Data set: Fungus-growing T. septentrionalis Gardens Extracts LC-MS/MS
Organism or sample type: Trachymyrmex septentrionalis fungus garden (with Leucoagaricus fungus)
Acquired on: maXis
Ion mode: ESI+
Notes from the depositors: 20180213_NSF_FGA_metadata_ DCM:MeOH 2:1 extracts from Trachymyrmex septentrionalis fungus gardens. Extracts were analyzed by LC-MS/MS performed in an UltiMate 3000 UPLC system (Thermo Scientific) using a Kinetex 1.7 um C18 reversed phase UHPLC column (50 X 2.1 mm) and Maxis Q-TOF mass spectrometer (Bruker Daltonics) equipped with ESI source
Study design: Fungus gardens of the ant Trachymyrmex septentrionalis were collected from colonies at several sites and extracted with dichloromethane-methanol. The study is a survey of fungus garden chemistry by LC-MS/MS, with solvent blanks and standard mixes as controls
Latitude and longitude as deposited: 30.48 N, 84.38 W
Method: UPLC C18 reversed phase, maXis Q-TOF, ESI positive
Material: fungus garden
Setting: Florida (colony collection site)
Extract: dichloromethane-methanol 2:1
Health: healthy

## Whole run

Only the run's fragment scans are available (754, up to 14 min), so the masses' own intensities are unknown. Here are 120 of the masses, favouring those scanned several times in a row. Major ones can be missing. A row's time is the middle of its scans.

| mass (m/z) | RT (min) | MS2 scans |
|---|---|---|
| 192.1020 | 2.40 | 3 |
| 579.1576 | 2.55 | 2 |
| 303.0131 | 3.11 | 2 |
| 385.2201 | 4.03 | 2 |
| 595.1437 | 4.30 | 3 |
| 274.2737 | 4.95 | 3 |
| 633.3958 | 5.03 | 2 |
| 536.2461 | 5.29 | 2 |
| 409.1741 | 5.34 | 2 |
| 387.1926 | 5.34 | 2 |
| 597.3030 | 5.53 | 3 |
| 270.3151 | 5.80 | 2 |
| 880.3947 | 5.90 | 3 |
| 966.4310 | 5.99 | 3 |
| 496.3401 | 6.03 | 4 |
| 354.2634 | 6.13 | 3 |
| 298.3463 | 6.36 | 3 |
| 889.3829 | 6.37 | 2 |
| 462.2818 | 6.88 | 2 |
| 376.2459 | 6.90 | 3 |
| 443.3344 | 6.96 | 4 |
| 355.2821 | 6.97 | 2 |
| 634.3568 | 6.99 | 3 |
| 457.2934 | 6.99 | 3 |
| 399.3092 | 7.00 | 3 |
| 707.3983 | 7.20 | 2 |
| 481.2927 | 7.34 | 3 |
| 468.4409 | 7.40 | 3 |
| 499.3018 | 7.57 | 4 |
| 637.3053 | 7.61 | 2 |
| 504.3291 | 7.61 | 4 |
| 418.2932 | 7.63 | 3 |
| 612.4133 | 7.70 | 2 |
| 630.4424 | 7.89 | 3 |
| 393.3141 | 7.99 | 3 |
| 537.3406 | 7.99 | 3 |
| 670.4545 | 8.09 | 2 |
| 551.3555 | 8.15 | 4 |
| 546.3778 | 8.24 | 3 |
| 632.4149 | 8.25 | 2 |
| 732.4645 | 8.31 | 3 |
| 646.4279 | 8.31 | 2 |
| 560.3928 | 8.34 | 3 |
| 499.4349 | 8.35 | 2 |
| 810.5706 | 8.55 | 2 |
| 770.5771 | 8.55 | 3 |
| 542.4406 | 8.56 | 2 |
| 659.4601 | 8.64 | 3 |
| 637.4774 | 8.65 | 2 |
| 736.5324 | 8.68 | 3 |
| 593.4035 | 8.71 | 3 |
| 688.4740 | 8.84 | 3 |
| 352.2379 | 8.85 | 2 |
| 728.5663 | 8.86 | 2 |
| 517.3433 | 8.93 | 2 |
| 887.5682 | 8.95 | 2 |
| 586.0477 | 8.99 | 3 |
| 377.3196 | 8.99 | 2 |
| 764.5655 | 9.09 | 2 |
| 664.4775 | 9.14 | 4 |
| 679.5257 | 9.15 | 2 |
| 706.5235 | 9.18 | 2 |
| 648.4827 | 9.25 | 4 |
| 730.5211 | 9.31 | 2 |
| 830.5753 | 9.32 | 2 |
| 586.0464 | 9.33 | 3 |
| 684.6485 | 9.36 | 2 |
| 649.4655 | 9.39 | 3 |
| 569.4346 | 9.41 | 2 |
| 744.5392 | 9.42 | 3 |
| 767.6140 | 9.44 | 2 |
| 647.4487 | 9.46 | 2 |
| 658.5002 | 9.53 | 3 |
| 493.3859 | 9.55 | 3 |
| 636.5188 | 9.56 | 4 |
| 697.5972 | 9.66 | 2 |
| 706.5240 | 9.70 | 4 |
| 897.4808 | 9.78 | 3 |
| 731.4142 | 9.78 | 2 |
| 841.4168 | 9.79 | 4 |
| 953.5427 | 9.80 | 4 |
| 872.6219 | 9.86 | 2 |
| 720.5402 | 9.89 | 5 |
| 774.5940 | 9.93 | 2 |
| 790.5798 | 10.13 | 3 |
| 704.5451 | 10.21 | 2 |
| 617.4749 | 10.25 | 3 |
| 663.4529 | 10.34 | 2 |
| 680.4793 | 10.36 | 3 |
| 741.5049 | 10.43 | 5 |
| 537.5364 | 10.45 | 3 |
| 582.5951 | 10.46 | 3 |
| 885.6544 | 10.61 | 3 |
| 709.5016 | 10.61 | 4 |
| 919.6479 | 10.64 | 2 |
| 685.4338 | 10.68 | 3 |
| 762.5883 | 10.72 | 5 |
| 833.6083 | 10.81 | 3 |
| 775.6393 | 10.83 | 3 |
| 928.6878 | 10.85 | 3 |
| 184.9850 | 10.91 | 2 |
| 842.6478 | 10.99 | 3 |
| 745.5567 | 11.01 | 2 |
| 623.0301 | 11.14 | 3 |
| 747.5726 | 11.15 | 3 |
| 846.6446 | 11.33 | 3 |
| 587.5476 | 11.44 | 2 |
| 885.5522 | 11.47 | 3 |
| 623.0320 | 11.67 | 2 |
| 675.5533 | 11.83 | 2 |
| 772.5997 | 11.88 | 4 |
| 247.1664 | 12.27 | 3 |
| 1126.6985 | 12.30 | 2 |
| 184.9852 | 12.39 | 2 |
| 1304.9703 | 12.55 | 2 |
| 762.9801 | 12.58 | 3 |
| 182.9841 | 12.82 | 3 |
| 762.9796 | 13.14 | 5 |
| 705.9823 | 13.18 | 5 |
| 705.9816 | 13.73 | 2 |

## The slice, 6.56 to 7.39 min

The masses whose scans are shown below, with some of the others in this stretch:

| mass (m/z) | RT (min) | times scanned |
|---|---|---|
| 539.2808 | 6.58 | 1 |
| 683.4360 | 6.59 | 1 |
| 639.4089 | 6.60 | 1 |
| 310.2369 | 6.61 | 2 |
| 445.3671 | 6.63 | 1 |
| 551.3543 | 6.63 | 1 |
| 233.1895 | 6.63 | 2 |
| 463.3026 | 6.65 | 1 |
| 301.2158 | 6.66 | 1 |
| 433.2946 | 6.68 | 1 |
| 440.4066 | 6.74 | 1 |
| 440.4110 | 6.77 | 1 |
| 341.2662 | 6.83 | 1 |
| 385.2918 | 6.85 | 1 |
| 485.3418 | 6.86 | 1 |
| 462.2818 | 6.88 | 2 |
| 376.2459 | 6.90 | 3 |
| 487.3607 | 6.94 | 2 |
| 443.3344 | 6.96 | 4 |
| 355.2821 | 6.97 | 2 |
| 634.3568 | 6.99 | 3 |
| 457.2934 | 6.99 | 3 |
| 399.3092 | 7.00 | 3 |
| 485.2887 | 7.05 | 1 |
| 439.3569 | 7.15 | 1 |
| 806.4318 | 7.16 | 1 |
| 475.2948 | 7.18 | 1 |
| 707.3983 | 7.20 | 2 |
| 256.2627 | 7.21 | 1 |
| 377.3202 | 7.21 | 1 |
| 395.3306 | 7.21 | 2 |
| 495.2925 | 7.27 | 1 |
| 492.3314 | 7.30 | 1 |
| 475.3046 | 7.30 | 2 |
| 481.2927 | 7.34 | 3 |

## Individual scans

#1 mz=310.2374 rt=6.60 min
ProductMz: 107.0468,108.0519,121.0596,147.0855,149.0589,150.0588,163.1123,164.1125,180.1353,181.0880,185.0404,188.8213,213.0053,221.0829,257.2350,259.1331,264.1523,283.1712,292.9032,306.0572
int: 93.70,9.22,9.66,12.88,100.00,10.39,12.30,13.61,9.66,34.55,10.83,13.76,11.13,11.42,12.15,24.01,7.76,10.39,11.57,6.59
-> Ion formula probably C18H32NO3+. Some main peaks are unassigned, so the spectrum may be mixed.

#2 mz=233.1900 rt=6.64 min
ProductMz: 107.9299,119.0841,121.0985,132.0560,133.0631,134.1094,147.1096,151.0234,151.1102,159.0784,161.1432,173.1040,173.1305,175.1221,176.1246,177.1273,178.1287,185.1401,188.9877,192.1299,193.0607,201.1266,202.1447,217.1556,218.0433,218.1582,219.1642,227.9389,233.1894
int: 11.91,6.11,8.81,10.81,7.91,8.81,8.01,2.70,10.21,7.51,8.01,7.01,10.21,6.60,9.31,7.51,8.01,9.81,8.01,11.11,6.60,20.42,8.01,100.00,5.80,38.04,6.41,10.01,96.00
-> The ion is C16H25O+. This scan alone may not settle the call. Some main peaks are unassigned, so the spectrum may be mixed.

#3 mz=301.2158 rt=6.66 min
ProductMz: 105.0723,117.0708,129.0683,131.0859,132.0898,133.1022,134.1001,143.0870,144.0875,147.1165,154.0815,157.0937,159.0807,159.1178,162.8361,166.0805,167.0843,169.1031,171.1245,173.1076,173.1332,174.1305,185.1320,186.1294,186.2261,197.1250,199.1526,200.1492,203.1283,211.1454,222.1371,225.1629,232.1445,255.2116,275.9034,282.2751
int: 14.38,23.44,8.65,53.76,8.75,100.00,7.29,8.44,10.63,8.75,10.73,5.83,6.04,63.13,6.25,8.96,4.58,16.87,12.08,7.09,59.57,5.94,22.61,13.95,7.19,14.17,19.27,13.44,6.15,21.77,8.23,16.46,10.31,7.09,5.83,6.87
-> The ion is C20H29O2+. Likely class: Prenol lipids.
Assigned peaks:
  117.0708 C9H9+
  131.0859 C10H11+
  133.1022 C10H13+
  147.1165 C11H15+
  159.0807 C11H11O+
  159.1178 C12H15+
  173.1332 C13H17+
  185.1320 C14H17+
  225.1629 C17H21+
  232.1445 C15H20O2+•
  255.2116 C19H27+

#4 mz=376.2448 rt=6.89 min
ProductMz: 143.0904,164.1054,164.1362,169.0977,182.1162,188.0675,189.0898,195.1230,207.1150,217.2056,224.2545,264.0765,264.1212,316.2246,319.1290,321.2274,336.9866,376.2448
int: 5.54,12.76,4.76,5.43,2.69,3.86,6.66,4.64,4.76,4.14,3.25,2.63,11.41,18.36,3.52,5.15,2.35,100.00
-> Ion formula probably C20H35NNaO4+. This scan alone may not settle the call.
Assigned peaks:
  164.1054 C8H15NNaO+
  182.1162 C8H17NNaO2+
  188.0675 C9H11NNaO2+
  264.1212 C12H19NNaO4+
  316.2246 C18H31NNaO2+
  376.2448 precursor

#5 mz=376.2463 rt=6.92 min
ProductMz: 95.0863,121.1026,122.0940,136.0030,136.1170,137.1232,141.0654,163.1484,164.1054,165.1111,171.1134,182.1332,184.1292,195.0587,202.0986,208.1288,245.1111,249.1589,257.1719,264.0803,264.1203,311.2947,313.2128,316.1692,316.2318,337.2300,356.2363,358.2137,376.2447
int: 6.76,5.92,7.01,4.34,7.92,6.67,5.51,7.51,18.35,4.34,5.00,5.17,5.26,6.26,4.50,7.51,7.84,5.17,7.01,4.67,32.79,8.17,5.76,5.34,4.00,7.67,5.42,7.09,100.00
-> Ion formula probably C20H35NNaO4+. This scan alone may not settle the call.

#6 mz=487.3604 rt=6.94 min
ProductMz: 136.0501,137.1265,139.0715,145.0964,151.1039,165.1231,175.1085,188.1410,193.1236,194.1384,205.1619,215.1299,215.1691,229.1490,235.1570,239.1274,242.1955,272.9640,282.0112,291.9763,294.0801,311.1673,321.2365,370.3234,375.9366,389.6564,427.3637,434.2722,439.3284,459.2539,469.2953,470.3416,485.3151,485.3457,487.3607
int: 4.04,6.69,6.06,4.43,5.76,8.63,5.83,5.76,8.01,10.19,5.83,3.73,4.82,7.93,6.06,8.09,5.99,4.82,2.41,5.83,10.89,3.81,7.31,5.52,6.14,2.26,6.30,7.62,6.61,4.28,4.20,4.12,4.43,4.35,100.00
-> Small ions: 165.1231 C6H17N2O3+, 145.0964 C6H13N2O2+.

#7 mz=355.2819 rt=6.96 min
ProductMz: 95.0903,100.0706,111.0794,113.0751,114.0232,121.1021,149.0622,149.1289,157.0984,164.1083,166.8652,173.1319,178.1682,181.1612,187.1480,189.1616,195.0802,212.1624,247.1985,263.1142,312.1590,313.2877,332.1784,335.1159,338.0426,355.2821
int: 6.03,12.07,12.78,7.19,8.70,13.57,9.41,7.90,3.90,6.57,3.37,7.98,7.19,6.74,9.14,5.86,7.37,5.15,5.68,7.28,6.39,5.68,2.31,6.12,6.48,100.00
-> Small ions: 121.1021 C9H13+.

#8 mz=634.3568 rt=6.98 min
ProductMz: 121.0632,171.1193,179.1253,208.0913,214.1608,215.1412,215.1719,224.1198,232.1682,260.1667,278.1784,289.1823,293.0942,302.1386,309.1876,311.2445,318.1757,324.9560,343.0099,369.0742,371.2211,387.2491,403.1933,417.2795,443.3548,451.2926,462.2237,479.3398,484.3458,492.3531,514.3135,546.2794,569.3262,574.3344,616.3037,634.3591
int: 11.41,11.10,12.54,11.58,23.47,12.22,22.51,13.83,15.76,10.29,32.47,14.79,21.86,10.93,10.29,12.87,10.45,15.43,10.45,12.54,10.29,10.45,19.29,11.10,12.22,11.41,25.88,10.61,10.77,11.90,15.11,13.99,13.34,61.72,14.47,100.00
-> Ion formula probably C30H48N7O8+. This spectrum alone may not be enough to confirm it.
Assigned peaks:
  121.0632 C6H7N3+•
  214.1608 C15H20N+
  215.1412 C13H17N3+•
  260.1667 C16H22NO2+
  278.1784 C19H22N2+•
  311.2445 C16H31N4O2+
  403.1933 C15H27N6O7+
  462.2237 C23H32N3O7+
  569.3262 C26H45N6O8+
  574.3344 C28H44N7O6+
  634.3591 precursor

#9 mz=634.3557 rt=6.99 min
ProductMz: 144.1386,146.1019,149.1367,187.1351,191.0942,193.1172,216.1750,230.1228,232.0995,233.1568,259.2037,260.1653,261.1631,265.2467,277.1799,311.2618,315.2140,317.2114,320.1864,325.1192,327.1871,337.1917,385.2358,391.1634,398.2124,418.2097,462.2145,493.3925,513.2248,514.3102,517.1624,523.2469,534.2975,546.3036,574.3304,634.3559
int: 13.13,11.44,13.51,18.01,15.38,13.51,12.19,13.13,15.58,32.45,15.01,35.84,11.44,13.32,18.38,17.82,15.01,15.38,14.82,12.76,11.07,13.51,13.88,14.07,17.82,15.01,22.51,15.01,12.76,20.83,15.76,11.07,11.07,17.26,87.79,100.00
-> Ion formula probably C30H48N7O8+. This spectrum alone may not be enough to confirm it.
Assigned peaks:
  144.1386 C8H18NO+
  187.1351 C13H17N+•
  216.1750 C15H22N+
  260.1653 C16H22NO2+
  261.1631 C20H21+
  277.1799 C17H25O3+
  311.2618 C22H33N+•
  315.2140 C13H27N6O3+
  317.2114 C20H29O3+
  337.1917 C21H25N2O2+
  391.1634 C18H23N4O6+
  418.2097 C20H28N5O5+
  462.2145 C24H32NO8+
  523.2469 C27H33N5O6+•
  546.3036 C26H40N7O6+
  634.3559 precursor

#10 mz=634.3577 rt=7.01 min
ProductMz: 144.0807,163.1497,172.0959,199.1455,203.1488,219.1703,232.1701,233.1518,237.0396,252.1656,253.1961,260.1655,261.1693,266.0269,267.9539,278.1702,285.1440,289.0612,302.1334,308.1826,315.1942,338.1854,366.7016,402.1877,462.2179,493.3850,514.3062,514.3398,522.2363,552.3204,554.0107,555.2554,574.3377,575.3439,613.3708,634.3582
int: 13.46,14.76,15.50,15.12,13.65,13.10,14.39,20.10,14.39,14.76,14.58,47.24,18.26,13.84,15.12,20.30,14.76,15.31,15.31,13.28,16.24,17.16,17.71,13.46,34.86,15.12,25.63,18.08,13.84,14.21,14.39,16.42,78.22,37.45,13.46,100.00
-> Precursor loses C2H4O2 to 574.3377. Small ions: 144.0807 C10H10N+.

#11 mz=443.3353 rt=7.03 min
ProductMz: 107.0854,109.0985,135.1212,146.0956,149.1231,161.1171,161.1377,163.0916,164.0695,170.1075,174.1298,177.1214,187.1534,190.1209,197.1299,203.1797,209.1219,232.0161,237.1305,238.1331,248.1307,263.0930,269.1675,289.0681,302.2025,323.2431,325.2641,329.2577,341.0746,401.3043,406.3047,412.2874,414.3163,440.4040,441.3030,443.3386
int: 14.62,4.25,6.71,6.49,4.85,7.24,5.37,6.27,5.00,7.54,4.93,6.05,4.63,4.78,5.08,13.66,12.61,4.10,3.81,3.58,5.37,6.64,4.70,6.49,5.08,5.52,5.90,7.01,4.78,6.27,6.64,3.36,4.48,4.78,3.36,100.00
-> Small ions: 107.0854 C8H11+.

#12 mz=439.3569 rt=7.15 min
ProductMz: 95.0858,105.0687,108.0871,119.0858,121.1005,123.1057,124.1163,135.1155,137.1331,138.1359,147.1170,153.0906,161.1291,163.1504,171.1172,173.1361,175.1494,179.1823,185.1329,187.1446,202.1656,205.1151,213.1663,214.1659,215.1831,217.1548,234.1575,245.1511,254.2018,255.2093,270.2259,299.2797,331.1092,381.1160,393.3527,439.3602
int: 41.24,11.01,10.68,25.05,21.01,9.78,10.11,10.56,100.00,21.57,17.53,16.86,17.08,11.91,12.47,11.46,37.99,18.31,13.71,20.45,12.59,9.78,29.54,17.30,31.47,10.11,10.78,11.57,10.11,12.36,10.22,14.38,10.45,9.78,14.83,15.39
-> The ion is C30H47O2+.
Assigned peaks:
  95.0858 C7H11+
  105.0687 C8H9+
  119.0858 C9H11+
  121.1005 C9H13+
  137.1331 C10H17+
  147.1170 C11H15+
  153.0906 C9H13O2+
  171.1172 C13H15+
  175.1494 C13H19+
  185.1329 C14H17+
  254.2018 C19H26+•
  255.2093 C19H27+
  393.3527 C29H45+
  439.3602 precursor

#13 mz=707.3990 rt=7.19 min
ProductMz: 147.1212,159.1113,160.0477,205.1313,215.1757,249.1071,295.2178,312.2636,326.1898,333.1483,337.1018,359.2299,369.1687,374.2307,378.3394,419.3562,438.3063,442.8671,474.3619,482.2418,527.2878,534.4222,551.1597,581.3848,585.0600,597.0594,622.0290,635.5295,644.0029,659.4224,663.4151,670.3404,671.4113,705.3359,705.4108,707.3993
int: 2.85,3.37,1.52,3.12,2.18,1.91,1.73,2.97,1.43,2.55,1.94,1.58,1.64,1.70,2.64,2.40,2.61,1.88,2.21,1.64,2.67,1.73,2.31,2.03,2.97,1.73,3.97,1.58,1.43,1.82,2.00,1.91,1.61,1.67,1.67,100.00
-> Ion formula probably C36H60NaO12+. This ion alone may not settle the call.

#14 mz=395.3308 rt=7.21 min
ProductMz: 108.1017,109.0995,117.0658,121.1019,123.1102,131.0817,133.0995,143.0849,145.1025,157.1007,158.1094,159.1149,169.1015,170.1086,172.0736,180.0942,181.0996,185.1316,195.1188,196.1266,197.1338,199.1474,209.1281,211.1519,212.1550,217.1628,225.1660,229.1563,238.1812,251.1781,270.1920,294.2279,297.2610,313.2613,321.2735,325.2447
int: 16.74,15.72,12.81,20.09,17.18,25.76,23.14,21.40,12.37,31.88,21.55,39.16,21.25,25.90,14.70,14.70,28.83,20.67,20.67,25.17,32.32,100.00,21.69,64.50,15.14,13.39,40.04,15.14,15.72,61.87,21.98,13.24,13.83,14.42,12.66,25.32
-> Ion formula probably C28H43O+. Some main peaks are unassigned, so the spectrum may be mixed.

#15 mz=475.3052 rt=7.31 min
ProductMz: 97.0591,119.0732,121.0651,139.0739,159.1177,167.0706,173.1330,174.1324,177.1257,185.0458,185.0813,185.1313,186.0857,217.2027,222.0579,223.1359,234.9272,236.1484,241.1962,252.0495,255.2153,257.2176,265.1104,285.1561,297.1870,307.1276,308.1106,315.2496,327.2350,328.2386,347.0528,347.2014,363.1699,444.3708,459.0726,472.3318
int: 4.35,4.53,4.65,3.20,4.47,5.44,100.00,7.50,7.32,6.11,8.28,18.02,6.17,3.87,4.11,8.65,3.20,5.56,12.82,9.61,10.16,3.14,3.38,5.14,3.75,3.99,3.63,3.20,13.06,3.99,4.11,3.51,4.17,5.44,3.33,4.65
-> Ion formula probably C28H43O6+.
Assigned peaks:
  121.0651 C8H9O+
  159.1177 C12H15+
  167.0706 C9H11O3+
  173.1330 C13H17+
  185.0458 C8H9O5+
  185.0813 C9H13O4+
  185.1313 C14H17+
  241.1962 C18H25+

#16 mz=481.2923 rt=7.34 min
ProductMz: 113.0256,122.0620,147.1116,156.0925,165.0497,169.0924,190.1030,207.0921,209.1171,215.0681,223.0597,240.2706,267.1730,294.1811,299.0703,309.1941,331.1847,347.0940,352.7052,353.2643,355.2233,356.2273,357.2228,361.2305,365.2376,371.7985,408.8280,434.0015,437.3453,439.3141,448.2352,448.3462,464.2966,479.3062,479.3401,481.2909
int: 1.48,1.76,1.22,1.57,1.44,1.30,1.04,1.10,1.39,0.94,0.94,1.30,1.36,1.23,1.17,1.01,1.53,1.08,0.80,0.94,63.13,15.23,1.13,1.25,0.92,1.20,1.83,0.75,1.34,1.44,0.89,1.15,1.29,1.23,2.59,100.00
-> C28H42NaO5+; most likely C28H42O5 as [M+Na]+. No structure assigned. This scan alone may not settle the call.
Ranked candidates for C28H42O5 [M+Na]+:
  Chaxine B, CC(C)C(C)C=CC(C)C1CCC2C(=CC(=O)OC3(C)CCC(O)CC3=O)C(=O)CCC21C: 30%
  CC(C)C(C)C=CC(C)C1CCC2C(=CC(=O)OC3CCC(C)(O)C(=O)C3)C(=O)CCC21C: 3%
  other: 67%
Assigned peaks:
  355.2233 C21H32NaO3+
  481.2909 precursor

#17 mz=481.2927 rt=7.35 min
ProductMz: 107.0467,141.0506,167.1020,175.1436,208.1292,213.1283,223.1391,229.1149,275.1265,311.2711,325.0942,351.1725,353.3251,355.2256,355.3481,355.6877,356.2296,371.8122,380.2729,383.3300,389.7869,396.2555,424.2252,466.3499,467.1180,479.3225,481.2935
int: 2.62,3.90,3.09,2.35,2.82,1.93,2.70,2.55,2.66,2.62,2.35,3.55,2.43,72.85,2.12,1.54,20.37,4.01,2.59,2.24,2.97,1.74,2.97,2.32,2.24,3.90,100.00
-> C28H42NaO5+; most likely C28H42O5 as [M+Na]+. No structure assigned. This scan alone may not settle the call.
Ranked candidates for C28H42O5 [M+Na]+:
  Chaxine B, CC(C)C(C)C=CC(C)C1CCC2C(=CC(=O)OC3(C)CCC(O)CC3=O)C(=O)CCC21C: 30%
  CC(C)C(C)C=CC(C)C1CCC2C(=CC(=O)OC3CCC(C)(O)C(=O)C3)C(=O)CCC21C: 3%
  other: 67%

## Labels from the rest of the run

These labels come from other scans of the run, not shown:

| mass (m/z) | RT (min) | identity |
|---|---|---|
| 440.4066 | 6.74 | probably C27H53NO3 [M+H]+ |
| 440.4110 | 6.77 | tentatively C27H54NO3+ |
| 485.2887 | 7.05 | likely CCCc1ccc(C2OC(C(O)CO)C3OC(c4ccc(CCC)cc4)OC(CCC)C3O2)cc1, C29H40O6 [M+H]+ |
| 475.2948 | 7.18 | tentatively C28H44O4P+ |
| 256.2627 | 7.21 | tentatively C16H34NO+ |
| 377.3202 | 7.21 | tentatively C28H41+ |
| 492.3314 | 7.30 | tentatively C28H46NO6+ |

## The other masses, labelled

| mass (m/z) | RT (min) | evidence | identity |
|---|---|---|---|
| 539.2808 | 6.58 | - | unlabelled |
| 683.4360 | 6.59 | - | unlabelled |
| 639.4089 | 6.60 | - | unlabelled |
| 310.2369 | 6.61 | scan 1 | tentatively C18H32NO3+ (the spectrum may be mixed) |
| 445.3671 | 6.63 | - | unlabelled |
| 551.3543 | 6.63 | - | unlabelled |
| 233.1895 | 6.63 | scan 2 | probably C16H25O+ (the spectrum may be mixed) |
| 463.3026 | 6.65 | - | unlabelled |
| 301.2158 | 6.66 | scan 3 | C20H29O2+ |
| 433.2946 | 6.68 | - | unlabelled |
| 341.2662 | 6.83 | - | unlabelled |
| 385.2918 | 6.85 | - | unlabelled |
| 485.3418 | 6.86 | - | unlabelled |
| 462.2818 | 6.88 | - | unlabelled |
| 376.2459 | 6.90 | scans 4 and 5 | tentatively C20H35NNaO4+ |
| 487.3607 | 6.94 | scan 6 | unlabelled |
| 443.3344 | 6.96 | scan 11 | unlabelled |
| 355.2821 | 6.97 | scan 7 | unlabelled |
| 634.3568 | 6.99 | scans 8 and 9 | tentatively C30H48N7O8+ |
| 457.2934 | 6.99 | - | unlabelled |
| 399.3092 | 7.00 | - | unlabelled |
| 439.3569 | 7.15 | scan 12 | C30H47O2+ |
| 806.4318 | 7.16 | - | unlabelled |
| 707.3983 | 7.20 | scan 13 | tentatively C36H60NaO12+ |
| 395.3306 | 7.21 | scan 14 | tentatively C28H43O+ (the spectrum may be mixed) |
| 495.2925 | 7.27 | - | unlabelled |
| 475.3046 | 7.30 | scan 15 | tentatively C28H43O6+ |
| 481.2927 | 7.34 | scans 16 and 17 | probably C28H42O5 [M+Na]+ |